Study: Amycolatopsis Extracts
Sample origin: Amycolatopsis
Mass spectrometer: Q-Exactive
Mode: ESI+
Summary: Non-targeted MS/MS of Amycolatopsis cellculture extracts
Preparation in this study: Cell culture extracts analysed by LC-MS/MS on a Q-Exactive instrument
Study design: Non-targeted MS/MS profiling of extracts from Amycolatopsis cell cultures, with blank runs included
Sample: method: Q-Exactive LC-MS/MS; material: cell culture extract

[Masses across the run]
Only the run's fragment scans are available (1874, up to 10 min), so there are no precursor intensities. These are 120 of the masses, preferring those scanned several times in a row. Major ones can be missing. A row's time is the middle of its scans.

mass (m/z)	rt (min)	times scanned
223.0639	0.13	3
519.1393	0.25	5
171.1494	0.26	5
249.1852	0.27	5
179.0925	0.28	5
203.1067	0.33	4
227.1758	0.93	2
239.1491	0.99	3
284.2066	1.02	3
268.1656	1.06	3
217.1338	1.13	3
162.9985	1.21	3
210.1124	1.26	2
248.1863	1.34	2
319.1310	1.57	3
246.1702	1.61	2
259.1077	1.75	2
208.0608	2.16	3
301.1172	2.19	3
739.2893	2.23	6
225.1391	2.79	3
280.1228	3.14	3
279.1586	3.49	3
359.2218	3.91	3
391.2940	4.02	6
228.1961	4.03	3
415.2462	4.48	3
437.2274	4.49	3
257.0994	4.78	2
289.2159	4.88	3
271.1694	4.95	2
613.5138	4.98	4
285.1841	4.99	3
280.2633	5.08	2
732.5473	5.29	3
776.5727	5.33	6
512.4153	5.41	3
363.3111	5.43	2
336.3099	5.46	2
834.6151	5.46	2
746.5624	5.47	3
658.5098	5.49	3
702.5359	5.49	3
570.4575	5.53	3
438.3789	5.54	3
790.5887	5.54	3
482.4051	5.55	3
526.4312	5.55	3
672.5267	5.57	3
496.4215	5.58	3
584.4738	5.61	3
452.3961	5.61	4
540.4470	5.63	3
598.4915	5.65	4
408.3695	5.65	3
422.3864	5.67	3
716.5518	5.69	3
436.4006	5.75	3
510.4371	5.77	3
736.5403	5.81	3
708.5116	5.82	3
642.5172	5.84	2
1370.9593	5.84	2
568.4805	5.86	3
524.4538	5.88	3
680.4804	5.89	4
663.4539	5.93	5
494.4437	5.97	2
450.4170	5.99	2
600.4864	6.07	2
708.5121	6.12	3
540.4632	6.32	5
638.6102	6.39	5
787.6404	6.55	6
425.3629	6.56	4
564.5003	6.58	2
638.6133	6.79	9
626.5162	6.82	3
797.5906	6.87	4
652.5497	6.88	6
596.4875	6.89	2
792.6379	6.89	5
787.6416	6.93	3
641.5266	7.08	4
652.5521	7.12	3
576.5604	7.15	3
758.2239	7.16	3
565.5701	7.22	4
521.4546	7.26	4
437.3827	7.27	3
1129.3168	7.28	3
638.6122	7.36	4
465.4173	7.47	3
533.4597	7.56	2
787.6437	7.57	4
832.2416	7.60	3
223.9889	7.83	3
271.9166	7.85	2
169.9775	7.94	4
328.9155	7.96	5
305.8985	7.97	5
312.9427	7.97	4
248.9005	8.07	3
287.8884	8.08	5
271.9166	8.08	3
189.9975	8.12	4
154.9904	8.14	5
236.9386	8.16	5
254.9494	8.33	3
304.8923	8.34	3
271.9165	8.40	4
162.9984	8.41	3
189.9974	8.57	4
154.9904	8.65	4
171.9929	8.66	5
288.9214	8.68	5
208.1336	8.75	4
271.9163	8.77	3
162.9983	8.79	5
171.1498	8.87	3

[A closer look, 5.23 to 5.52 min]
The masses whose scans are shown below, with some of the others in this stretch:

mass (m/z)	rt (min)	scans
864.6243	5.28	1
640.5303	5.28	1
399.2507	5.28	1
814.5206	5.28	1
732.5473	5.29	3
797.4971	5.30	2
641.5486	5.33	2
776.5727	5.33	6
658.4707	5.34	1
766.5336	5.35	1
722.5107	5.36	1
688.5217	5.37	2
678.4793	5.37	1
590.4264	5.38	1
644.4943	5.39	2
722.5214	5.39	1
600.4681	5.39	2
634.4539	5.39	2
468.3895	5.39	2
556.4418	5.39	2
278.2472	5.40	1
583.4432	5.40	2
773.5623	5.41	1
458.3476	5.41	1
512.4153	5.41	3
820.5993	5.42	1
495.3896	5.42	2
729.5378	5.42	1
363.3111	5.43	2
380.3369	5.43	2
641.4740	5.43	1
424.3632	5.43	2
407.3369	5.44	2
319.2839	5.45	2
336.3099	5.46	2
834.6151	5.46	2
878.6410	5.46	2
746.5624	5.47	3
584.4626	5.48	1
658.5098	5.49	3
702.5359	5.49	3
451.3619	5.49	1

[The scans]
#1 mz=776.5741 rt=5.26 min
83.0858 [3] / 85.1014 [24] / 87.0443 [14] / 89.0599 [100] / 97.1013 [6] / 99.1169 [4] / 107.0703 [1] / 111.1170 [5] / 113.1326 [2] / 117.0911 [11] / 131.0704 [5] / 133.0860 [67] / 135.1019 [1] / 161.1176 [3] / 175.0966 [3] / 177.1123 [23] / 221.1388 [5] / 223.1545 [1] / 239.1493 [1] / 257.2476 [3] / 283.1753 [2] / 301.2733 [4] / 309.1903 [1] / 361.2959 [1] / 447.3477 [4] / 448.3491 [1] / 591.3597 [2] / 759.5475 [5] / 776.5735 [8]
Likely formula C38H78O14 ([M+NH4]+, ion C38H82NO14+). Class: Organooxygen compounds.
Annotated peaks: m/z 85.1014 C6H13+ | m/z 87.0443 C4H7O2+ | m/z 89.0599 C4H9O2+ | m/z 97.1013 C7H13+ | m/z 99.1169 C7H15+ | m/z 111.1170 C8H15+ | m/z 117.0911 C6H13O2+ | m/z 131.0704 C6H11O3+ | m/z 133.0860 C6H13O3+ | m/z 177.1123 C8H17O4+ | m/z 221.1388 C10H21O5+ | m/z 759.5475 C38H79O14+ (loss of NH3) | m/z 776.5735 C38H82NO14+ precursor

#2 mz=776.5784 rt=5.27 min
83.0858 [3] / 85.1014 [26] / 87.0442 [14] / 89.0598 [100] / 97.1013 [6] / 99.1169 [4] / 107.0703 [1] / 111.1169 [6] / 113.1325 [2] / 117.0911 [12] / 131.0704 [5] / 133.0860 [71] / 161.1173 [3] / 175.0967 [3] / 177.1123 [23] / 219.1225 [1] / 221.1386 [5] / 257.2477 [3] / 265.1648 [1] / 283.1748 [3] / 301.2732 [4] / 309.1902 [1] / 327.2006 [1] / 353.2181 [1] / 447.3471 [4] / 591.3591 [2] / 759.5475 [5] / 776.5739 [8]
Likely formula C38H78O14 ([M+NH4]+, ion C38H82NO14+). Class: Organooxygen compounds.
Annotated peaks: m/z 85.1014 C6H13+ | m/z 87.0442 C4H7O2+ | m/z 89.0598 C4H9O2+ | m/z 97.1013 C7H13+ | m/z 111.1169 C8H15+ | m/z 117.0911 C6H13O2+ | m/z 131.0704 C6H11O3+ | m/z 133.0860 C6H13O3+ | m/z 177.1123 C8H17O4+ | m/z 221.1386 C10H21O5+ | m/z 759.5475 C38H79O14+ (loss of NH3) | m/z 776.5739 C38H82NO14+ precursor

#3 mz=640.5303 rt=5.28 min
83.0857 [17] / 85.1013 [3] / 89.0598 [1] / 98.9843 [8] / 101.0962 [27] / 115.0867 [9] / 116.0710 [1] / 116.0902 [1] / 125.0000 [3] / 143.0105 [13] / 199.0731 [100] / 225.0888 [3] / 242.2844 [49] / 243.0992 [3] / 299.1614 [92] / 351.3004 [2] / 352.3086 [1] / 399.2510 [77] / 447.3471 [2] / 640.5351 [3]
Small ions: 115.0867 C5H11N2O+, 83.0857 C6H11+.

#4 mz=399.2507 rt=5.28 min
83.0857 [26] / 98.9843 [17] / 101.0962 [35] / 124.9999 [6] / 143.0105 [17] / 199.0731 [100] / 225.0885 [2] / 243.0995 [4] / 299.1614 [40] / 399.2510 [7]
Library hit: Tri(butoxyethyl)phosphate; C18H39O7P; [M+H]+; CCCCOCCOP(=O)(OCCOCCCC)OCCOCCCC.
Annotated peaks: m/z 83.0857 C6H11+ | m/z 98.9843 H4O4P+ | m/z 101.0962 C6H13O+ (piece *CCOCCCC) | m/z 124.9999 C2H6O4P+ | m/z 143.0105 C2H8O5P+ | m/z 199.0731 C6H16O5P+ | m/z 225.0885 C8H18O5P+ | m/z 243.0995 C8H20O6P+ | m/z 299.1614 C12H28O6P+ (piece *OP(=O)(OCCOCCCC)OCCOCCCC) | m/z 399.2510 C18H40O7P+ precursor

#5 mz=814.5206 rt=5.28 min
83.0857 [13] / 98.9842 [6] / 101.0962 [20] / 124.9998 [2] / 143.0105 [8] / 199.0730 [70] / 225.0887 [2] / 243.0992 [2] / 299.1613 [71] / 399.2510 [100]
Comes out with scan 4, and the two masses fit one molecule, C18H39O7P, as [M+H]+ there and [2M+NH4]+ here. [2M+NH4]+ of C18H39O7P, probably Tri(butoxyethyl)phosphate, CCCCOCCOP(=O)(OCCOCCCC)OCCOCCCC. Class: Organic phosphoric acids and derivatives. This ion alone may not settle the call.
Annotated peaks: m/z 83.0857 C6H11+ | m/z 98.9842 H4O4P+ | m/z 101.0962 C6H13O+ (piece *CCOCCCC) | m/z 143.0105 C2H8O5P+ | m/z 199.0730 C6H16O5P+ | m/z 299.1613 C12H28O6P+ (piece *OP(=O)(OCCOCCCC)OCCOCCCC) | m/z 399.2510 C18H40O7P+

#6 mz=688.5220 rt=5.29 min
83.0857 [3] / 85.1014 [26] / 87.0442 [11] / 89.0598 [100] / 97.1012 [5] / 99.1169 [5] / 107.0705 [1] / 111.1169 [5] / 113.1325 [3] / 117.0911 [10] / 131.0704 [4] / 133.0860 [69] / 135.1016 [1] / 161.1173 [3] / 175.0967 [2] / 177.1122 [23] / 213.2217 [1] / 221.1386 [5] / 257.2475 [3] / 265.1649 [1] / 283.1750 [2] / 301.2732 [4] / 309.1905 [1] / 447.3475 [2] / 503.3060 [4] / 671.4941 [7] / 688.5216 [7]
Level 3: related to the [M+NH4]+ ion of Polidocanol, CCCCCCCCCCCCOCCOCCOCCOCCOCCOCCOCCOCCOCCO, with +C4H8O2 (+88.0524 Da). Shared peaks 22, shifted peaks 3. That gives C34H70O12 ([M+NH4]+). The formula is firmer than the structure.
Annotated peaks: m/z 83.0857 C6H11+ | m/z 85.1014 C6H13+ | m/z 87.0442 C4H7O2+ | m/z 89.0598 C4H9O2+ | m/z 97.1012 C7H13+ | m/z 99.1169 C7H15+ | m/z 107.0705 C4H11O3+ | m/z 111.1169 C8H15+ | m/z 113.1325 C8H17+ | m/z 117.0911 C6H13O2+ | m/z 131.0704 C6H11O3+ | m/z 133.0860 C6H13O3+ | m/z 135.1016 C6H15O3+ | m/z 161.1173 C8H17O3+ | m/z 175.0967 C8H15O4+ | m/z 177.1122 C8H17O4+ | m/z 213.2217 C14H29O+ | m/z 221.1386 C10H21O5+ | m/z 257.2475 C16H33O2+ | m/z 265.1649 C12H25O6+ | m/z 283.1750 C12H27O7+ | m/z 301.2732 C18H37O3+ | m/z 309.1905 C14H29O7+ | m/z 503.3060 C22H47O12+ | m/z 671.4941 C34H71O12+ (loss of NH3) | m/z 688.5216 C34H74NO12+ precursor

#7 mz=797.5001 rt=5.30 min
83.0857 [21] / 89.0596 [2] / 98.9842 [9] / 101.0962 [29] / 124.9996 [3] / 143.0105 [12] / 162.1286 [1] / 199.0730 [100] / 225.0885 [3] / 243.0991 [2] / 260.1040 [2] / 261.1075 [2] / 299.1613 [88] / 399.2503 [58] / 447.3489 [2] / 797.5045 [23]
Elutes with scan 4, and together they fit one molecule, C18H39O7P, as [M+H]+ there and [2M+H]+ here. That would make the ion C36H79O14P2+.
Annotated peaks: m/z 83.0857 C6H11+ | m/z 98.9842 H4O4P+ | m/z 101.0962 C6H13O+ | m/z 143.0105 C2H8O5P+ | m/z 199.0730 C6H16O5P+ | m/z 299.1613 C12H28O6P+ | m/z 399.2503 C18H40O7P+ | m/z 797.5045 C36H79O14P2+ precursor

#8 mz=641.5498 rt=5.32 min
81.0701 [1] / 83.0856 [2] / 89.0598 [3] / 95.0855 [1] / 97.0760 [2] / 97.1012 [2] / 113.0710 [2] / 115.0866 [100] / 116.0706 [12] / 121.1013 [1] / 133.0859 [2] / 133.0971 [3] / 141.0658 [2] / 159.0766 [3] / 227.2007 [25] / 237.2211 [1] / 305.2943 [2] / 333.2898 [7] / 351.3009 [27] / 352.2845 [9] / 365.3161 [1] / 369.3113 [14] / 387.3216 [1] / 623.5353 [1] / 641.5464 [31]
Likely formula C37H72N2O6 ([M+H]+, ion C37H73N2O6+). Class: Carboxylic acids and derivatives.
Structure candidates for C37H72N2O6 [M+H]+, most likely first: CCCCCCCCCCCCCC(O)CC(=O)OC(CCCCCCCCCCCCC)CC(=O)NC(CCCN)C(=O)O (in silico) (0.12) | CC(C)CCCCCCCCCCC(O)CC(=O)OC(CCCCCCCCCCC(C)C)CC(=O)NC(CCCN)C(=O)O (in silico) (0.05) | other (0.83)
Annotated peaks: m/z 115.0866 C5H11N2O+ | m/z 116.0706 C5H10NO2+ | m/z 227.2007 C14H27O2+ | m/z 333.2898 C21H37N2O+ | m/z 351.3009 C21H39N2O2+ | m/z 352.2845 C21H38NO3+ | m/z 369.3113 C21H41N2O3+ | m/z 641.5464 C37H73N2O6+ precursor

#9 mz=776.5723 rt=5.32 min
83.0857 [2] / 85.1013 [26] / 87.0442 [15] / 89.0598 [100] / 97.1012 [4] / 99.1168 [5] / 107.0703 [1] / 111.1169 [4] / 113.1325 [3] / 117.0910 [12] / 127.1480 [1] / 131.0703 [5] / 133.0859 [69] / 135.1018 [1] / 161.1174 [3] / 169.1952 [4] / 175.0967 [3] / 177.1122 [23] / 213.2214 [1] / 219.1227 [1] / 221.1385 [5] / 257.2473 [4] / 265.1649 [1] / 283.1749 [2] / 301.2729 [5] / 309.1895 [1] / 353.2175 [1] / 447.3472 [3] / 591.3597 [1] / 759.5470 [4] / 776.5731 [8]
Likely formula C38H78O14 ([M+NH4]+, ion C38H82NO14+).
Annotated peaks: m/z 85.1013 C6H13+ | m/z 87.0442 C4H7O2+ | m/z 89.0598 C4H9O2+ | m/z 99.1168 C7H15+ | m/z 111.1169 C8H15+ | m/z 117.0910 C6H13O2+ | m/z 131.0703 C6H11O3+ | m/z 133.0859 C6H13O3+ | m/z 177.1122 C8H17O4+ | m/z 221.1385 C10H21O5+ | m/z 257.2473 C16H33O2+ | m/z 301.2729 C18H37O3+ | m/z 759.5470 C38H79O14+ (loss of NH3) | m/z 776.5731 C38H82NO14+ precursor

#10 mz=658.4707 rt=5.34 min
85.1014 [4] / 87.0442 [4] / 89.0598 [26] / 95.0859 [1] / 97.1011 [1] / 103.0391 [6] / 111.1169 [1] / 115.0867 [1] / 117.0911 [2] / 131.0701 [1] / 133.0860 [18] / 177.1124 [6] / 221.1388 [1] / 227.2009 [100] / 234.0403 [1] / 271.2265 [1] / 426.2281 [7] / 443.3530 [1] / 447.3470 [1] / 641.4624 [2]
Tentatively CCCCCCCCCCCC(=O)OCCOCCOCCOCCOCCOCCOCCOCCOCCOCCO or a related isomer (C32H64O12, [M+NH4]+).
Annotated peaks: m/z 85.1014 C6H13+ | m/z 87.0442 C4H7O2+ | m/z 89.0598 C4H9O2+ | m/z 103.0391 C4H7O3+ | m/z 133.0860 C6H13O3+ | m/z 177.1124 C8H17O4+ | m/z 227.2009 C14H27O2+

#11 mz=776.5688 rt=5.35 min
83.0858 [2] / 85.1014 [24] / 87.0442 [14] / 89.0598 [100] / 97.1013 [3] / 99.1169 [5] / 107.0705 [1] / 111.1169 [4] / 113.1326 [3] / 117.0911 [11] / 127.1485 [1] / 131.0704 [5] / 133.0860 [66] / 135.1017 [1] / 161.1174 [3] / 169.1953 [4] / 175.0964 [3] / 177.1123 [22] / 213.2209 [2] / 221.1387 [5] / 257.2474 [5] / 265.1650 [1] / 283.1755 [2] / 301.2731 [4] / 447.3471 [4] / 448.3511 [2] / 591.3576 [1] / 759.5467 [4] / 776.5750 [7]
Best ion formula, uncertain: C38H82NO14+. Class: Organooxygen compounds.
Structure candidates for C38H78O14 [M+NH4]+, most likely first: CCCCCCCCCCCCOCCOCCOCCOCCOCCOCCOCCOCCOCCOCCOCCOCCOCCO (0.42) | other (0.58)
Annotated peaks: m/z 85.1014 C6H13+ | m/z 87.0442 C4H7O2+ | m/z 89.0598 C4H9O2+ | m/z 99.1169 C7H15+ | m/z 117.0911 C6H13O2+ | m/z 131.0704 C6H11O3+ | m/z 133.0860 C6H13O3+ | m/z 169.1953 C12H25+ | m/z 177.1123 C8H17O4+ | m/z 221.1387 C10H21O5+ | m/z 257.2474 C16H33O2+ | m/z 301.2731 C18H37O3+ | m/z 759.5467 C38H79O14+ (loss of NH3) | m/z 776.5750 C38H82NO14+ precursor

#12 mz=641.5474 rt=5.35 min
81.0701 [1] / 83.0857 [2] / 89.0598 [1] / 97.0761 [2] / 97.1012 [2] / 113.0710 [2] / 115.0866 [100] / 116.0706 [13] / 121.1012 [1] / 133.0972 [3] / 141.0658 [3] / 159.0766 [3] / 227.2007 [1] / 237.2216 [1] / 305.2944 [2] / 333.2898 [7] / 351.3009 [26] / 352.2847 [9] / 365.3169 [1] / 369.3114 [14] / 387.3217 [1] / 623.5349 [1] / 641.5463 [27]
Likely formula C37H72N2O6 ([M+H]+, ion C37H73N2O6+). Class: Carboxylic acids and derivatives.
Structure candidates for C37H72N2O6 [M+H]+, most likely first: CCCCCCCCCCCCCC(O)CC(=O)OC(CCCCCCCCCCCCC)CC(=O)NC(CCCN)C(=O)O (in silico) (0.12) | CC(C)CCCCCCCCCCC(O)CC(=O)OC(CCCCCCCCCCC(C)C)CC(=O)NC(CCCN)C(=O)O (in silico) (0.05) | other (0.83)
Annotated peaks: m/z 115.0866 C5H11N2O+ | m/z 116.0706 C5H10NO2+ | m/z 333.2898 C21H37N2O+ | m/z 351.3009 C21H39N2O2+ | m/z 352.2847 C21H38NO3+ | m/z 369.3114 C21H41N2O3+ | m/z 641.5463 C37H73N2O6+ precursor

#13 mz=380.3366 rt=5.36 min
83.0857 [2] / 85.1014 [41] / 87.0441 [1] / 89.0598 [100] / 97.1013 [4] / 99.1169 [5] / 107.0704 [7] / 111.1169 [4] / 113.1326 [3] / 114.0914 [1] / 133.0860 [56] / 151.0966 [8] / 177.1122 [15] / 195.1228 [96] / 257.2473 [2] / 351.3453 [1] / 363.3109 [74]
[M+NH4]+ of C20H42O5; probably 3,6,9,12-Tetraoxatetracosan-1-ol, CCCCCCCCCCCCOCCOCCOCCOCCO or a near isomer. Class: Organooxygen compounds.
Annotated peaks: m/z 85.1014 C6H13+ | m/z 99.1169 C7H15+ | m/z 107.0704 C4H11O3+ | m/z 151.0966 C6H15O4+ | m/z 195.1228 C8H19O5+ | m/z 363.3109 C20H43O5+ (loss of NH3)

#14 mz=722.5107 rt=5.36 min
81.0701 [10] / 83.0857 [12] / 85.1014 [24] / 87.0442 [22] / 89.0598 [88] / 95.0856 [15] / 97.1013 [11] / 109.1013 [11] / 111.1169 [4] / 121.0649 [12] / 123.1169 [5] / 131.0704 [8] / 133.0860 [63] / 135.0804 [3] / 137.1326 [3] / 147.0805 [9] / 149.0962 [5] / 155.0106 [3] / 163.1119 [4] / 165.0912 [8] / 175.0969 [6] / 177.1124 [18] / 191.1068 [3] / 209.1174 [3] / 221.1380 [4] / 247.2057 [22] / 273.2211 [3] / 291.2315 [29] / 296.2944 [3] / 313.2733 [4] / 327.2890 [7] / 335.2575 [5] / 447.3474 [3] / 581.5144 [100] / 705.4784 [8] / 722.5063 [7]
Tentatively CCCCCCCCCc1ccc(OCCOCCOCCOCCOCCOCCOCCOCCOCCOCCOCCO)cc1 or a related isomer (C37H68O12, [M+NH4]+). Class: Phenol ethers.
Structure candidates for C37H68O12 [M+NH4]+, most likely first: CCCCCCCCCc1ccc(OCCOCCOCCOCCOCCOCCOCCOCCOCCOCCOCCO)cc1 (0.34) | CCCCCCC(C)(C)c1ccc(OCCOCCOCCOCCOCCOCCOCCOCCOCCOCCOCCO)cc1 (0.09) | CCC(C)CCC(CC)c1ccc(OCCOCCOCCOCCOCCOCCOCCOCCOCCOCCOCCO)cc1 (0.04) | other (0.53)
Annotated peaks: m/z 81.0701 C6H9+ | m/z 83.0857 C6H11+ | m/z 85.1014 C6H13+ | m/z 87.0442 C4H7O2+ | m/z 89.0598 C4H9O2+ | m/z 95.0856 C7H11+ | m/z 97.1013 C7H13+ | m/z 109.1013 C8H13+ | m/z 111.1169 C8H15+ | m/z 121.0649 C8H9O+ | m/z 123.1169 C9H15+ | m/z 131.0704 C6H11O3+ | m/z 133.0860 C6H13O3+ | m/z 147.0805 C10H11O+ | m/z 149.0962 C10H13O+ | m/z 165.0912 C10H13O2+ | m/z 175.0969 C8H15O4+ | m/z 177.1124 C8H17O4+ | m/z 247.2057 C17H27O+ | m/z 291.2315 C19H31O2+ | m/z 327.2890 C20H39O3+ | m/z 335.2575 C21H35O3+ | m/z 581.5144 C36H69O5+ | m/z 705.4784 C37H69O12+ (loss of NH3) | m/z 722.5063 C37H72NO12+ precursor

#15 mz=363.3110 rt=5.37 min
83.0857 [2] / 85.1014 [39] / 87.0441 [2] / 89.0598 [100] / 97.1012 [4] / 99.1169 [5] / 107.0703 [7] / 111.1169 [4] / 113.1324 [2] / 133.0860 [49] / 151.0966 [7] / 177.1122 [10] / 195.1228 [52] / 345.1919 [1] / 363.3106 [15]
Comes out with scan 13, and the two masses fit one molecule, C20H42O5, as [M+NH4]+ there and [M+H]+ here. The ion is then C20H43O5+.
Annotated peaks: m/z 85.1014 C6H13+ | m/z 99.1169 C7H15+ | m/z 107.0703 C4H11O3+ | m/z 151.0966 C6H15O4+ | m/z 195.1228 C8H19O5+ | m/z 363.3106 C20H43O5+ precursor

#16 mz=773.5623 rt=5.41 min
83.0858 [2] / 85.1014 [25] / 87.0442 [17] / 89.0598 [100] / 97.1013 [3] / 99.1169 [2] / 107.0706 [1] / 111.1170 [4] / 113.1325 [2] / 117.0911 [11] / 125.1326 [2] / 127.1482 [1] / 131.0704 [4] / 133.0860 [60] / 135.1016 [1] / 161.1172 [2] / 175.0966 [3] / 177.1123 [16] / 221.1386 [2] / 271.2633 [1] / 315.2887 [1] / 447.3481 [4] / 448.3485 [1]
Best ion formula, uncertain: C39H81O14+. This ion alone may not settle the call.
Annotated peaks: m/z 85.1014 C6H13+ | m/z 87.0442 C4H7O2+ | m/z 89.0598 C4H9O2+ | m/z 117.0911 C6H13O2+ | m/z 131.0704 C6H11O3+ | m/z 133.0860 C6H13O3+ | m/z 177.1123 C8H17O4+

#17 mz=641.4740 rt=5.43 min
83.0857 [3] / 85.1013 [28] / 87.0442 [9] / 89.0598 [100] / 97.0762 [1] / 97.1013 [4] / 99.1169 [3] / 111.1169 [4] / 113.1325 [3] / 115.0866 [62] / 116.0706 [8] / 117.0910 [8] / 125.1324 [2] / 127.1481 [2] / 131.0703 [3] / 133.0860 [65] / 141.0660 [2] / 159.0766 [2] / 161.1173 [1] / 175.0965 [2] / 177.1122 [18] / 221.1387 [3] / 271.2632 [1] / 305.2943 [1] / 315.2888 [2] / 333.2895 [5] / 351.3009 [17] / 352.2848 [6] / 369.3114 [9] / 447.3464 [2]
Small ions: 116.0706 C5H10NO2+, 115.0866 C5H11N2O+, 89.0598 C4H9O2+, 87.0442 C4H7O2+, 85.1013 C6H13+. Candidate ion formulas, none certain: C35H65N2O8+ 0.37.

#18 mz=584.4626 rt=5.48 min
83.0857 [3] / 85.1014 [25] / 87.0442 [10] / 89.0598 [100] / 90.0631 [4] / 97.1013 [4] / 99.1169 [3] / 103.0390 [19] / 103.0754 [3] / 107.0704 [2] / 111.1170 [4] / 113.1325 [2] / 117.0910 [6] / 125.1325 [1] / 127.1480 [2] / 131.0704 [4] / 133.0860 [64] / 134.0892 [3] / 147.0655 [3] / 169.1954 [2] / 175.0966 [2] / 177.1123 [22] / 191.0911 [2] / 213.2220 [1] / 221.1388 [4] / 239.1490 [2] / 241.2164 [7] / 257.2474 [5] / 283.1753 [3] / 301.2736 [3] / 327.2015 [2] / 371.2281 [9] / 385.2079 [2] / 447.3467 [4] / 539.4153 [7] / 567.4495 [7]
Small ions: 103.0390 C4H7O3+, 89.0598 C4H9O2+, 87.0442 C4H7O2+, 85.1014 C6H13+.

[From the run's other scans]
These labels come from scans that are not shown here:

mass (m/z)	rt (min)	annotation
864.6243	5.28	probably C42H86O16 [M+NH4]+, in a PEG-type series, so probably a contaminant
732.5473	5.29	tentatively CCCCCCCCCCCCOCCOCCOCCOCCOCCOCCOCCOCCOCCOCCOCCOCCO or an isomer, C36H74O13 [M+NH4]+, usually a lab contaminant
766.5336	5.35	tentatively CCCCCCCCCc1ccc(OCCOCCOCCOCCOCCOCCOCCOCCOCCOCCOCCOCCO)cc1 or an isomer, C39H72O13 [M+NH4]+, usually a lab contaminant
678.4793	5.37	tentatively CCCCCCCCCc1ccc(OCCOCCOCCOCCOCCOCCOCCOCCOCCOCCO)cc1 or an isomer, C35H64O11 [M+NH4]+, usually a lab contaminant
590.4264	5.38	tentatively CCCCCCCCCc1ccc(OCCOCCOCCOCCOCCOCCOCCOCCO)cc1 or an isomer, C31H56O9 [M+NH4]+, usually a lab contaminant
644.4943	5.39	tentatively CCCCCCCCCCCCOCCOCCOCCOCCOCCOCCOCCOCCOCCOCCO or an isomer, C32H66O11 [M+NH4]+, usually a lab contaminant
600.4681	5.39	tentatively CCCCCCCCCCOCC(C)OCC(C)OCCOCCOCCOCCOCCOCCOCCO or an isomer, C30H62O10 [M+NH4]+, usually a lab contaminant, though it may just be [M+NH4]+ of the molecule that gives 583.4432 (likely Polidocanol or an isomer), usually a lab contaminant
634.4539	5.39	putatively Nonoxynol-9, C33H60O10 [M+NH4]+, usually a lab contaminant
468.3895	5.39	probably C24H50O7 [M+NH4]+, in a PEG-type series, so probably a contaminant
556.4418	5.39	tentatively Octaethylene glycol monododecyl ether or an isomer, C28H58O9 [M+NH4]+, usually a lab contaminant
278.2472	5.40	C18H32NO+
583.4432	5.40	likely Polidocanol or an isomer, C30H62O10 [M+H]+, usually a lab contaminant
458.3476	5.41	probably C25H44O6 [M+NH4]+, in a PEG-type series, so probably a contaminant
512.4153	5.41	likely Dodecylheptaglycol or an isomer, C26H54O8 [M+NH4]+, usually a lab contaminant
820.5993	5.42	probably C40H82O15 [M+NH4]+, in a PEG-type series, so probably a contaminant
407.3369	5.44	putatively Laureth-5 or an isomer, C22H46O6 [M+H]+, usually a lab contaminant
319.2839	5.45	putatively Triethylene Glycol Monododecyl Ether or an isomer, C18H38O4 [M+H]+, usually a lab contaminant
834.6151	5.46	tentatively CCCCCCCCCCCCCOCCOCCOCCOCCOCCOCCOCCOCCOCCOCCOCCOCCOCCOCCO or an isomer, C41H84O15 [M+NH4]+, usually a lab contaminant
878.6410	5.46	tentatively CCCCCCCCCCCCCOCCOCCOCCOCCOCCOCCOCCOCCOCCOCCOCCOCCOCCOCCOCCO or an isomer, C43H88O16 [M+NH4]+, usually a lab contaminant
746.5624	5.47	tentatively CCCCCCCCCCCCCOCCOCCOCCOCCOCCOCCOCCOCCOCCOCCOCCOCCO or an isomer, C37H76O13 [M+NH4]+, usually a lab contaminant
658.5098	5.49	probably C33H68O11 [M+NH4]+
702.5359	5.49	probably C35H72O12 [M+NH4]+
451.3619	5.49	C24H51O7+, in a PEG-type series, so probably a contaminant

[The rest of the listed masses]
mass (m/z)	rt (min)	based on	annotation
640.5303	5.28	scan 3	not assigned
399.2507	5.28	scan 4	putatively Tri(butoxyethyl)phosphate, C18H39O7P [M+H]+, usually a lab contaminant
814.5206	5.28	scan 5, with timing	probably [2M+NH4]+ of the molecule that gives 399.2507 (putatively Tri(butoxyethyl)phosphate), usually a lab contaminant
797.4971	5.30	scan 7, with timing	probably [2M+H]+ of the molecule that gives 399.2507 (putatively Tri(butoxyethyl)phosphate), usually a lab contaminant
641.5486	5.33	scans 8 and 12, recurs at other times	probably C37H72N2O6 [M+H]+ (perhaps background, or a peak's tail)
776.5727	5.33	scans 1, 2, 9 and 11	probably C38H78O14 [M+NH4]+, in a PEG-type series, so probably a contaminant
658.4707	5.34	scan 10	tentatively CCCCCCCCCCCC(=O)OCCOCCOCCOCCOCCOCCOCCOCCOCCOCCO or an isomer, C32H64O12 [M+NH4]+, usually a lab contaminant
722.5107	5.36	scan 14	tentatively CCCCCCCCCc1ccc(OCCOCCOCCOCCOCCOCCOCCOCCOCCOCCOCCO)cc1 or an isomer, C37H68O12 [M+NH4]+, usually a lab contaminant
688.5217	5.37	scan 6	probably C34H70O12 [M+NH4]+, in a PEG-type series, so probably a contaminant
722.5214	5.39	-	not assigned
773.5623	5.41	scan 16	tentatively C39H81O14+
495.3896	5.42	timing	probably [M+H]+ of the molecule that gives 512.4153 (likely Dodecylheptaglycol or an isomer), usually a lab contaminant
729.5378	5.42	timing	probably [M+H]+ of the molecule that gives 746.5624 (C37H76O13), usually a lab contaminant
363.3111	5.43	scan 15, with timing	probably [M+H]+ of the molecule that gives 380.3369 (likely 3,6,9,12-Tetraoxatetracosan-1-ol or an isomer), usually a lab contaminant
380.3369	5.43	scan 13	likely 3,6,9,12-Tetraoxatetracosan-1-ol or an isomer, C20H42O5 [M+NH4]+, usually a lab contaminant
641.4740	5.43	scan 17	not assigned
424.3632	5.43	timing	probably [M+NH4]+ of the molecule that gives 407.3369 (putatively Laureth-5 or an isomer), usually a lab contaminant
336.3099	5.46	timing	probably [M+NH4]+ of the molecule that gives 319.2839 (putatively Triethylene Glycol Monododecyl Ether or an isomer), usually a lab contaminant
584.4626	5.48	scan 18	not assigned

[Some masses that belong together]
- At 5.28 min, 3 masses probably come from one molecule, putatively Tri(butoxyethyl)phosphate (C18H39O7P), usually a lab contaminant: 399.2507 [M+H]+, 797.4971 [2M+H]+ and 814.5206 [2M+NH4]+.
- At 5.41 min, 2 masses probably come from one molecule, likely Dodecylheptaglycol or an isomer (C26H54O8), usually a lab contaminant: 512.4153 [M+NH4]+ and 495.3896 [M+H]+.
- At 5.43 min, 2 masses probably come from one molecule, likely 3,6,9,12-Tetraoxatetracosan-1-ol or an isomer (C20H42O5), usually a lab contaminant: 380.3369 [M+NH4]+ and 363.3111 [M+H]+.
- At 5.44 min, 2 masses probably come from one molecule, putatively Laureth-5 or an isomer (C22H46O6), usually a lab contaminant: 407.3369 [M+H]+ and 424.3632 [M+NH4]+.
- At 5.45 min, 2 masses probably come from one molecule, putatively Triethylene Glycol Monododecyl Ether or an isomer (C18H38O4), usually a lab contaminant: 319.2839 [M+H]+ and 336.3099 [M+NH4]+.
- At 5.47 min, 2 masses probably come from one molecule, tentatively CCCCCCCCCCCCCOCCOCCOCCOCCOCCOCCOCCOCCOCCOCCOCCOCCO or an isomer (C37H76O13), usually a lab contaminant: 746.5624 [M+NH4]+ and 729.5378 [M+H]+.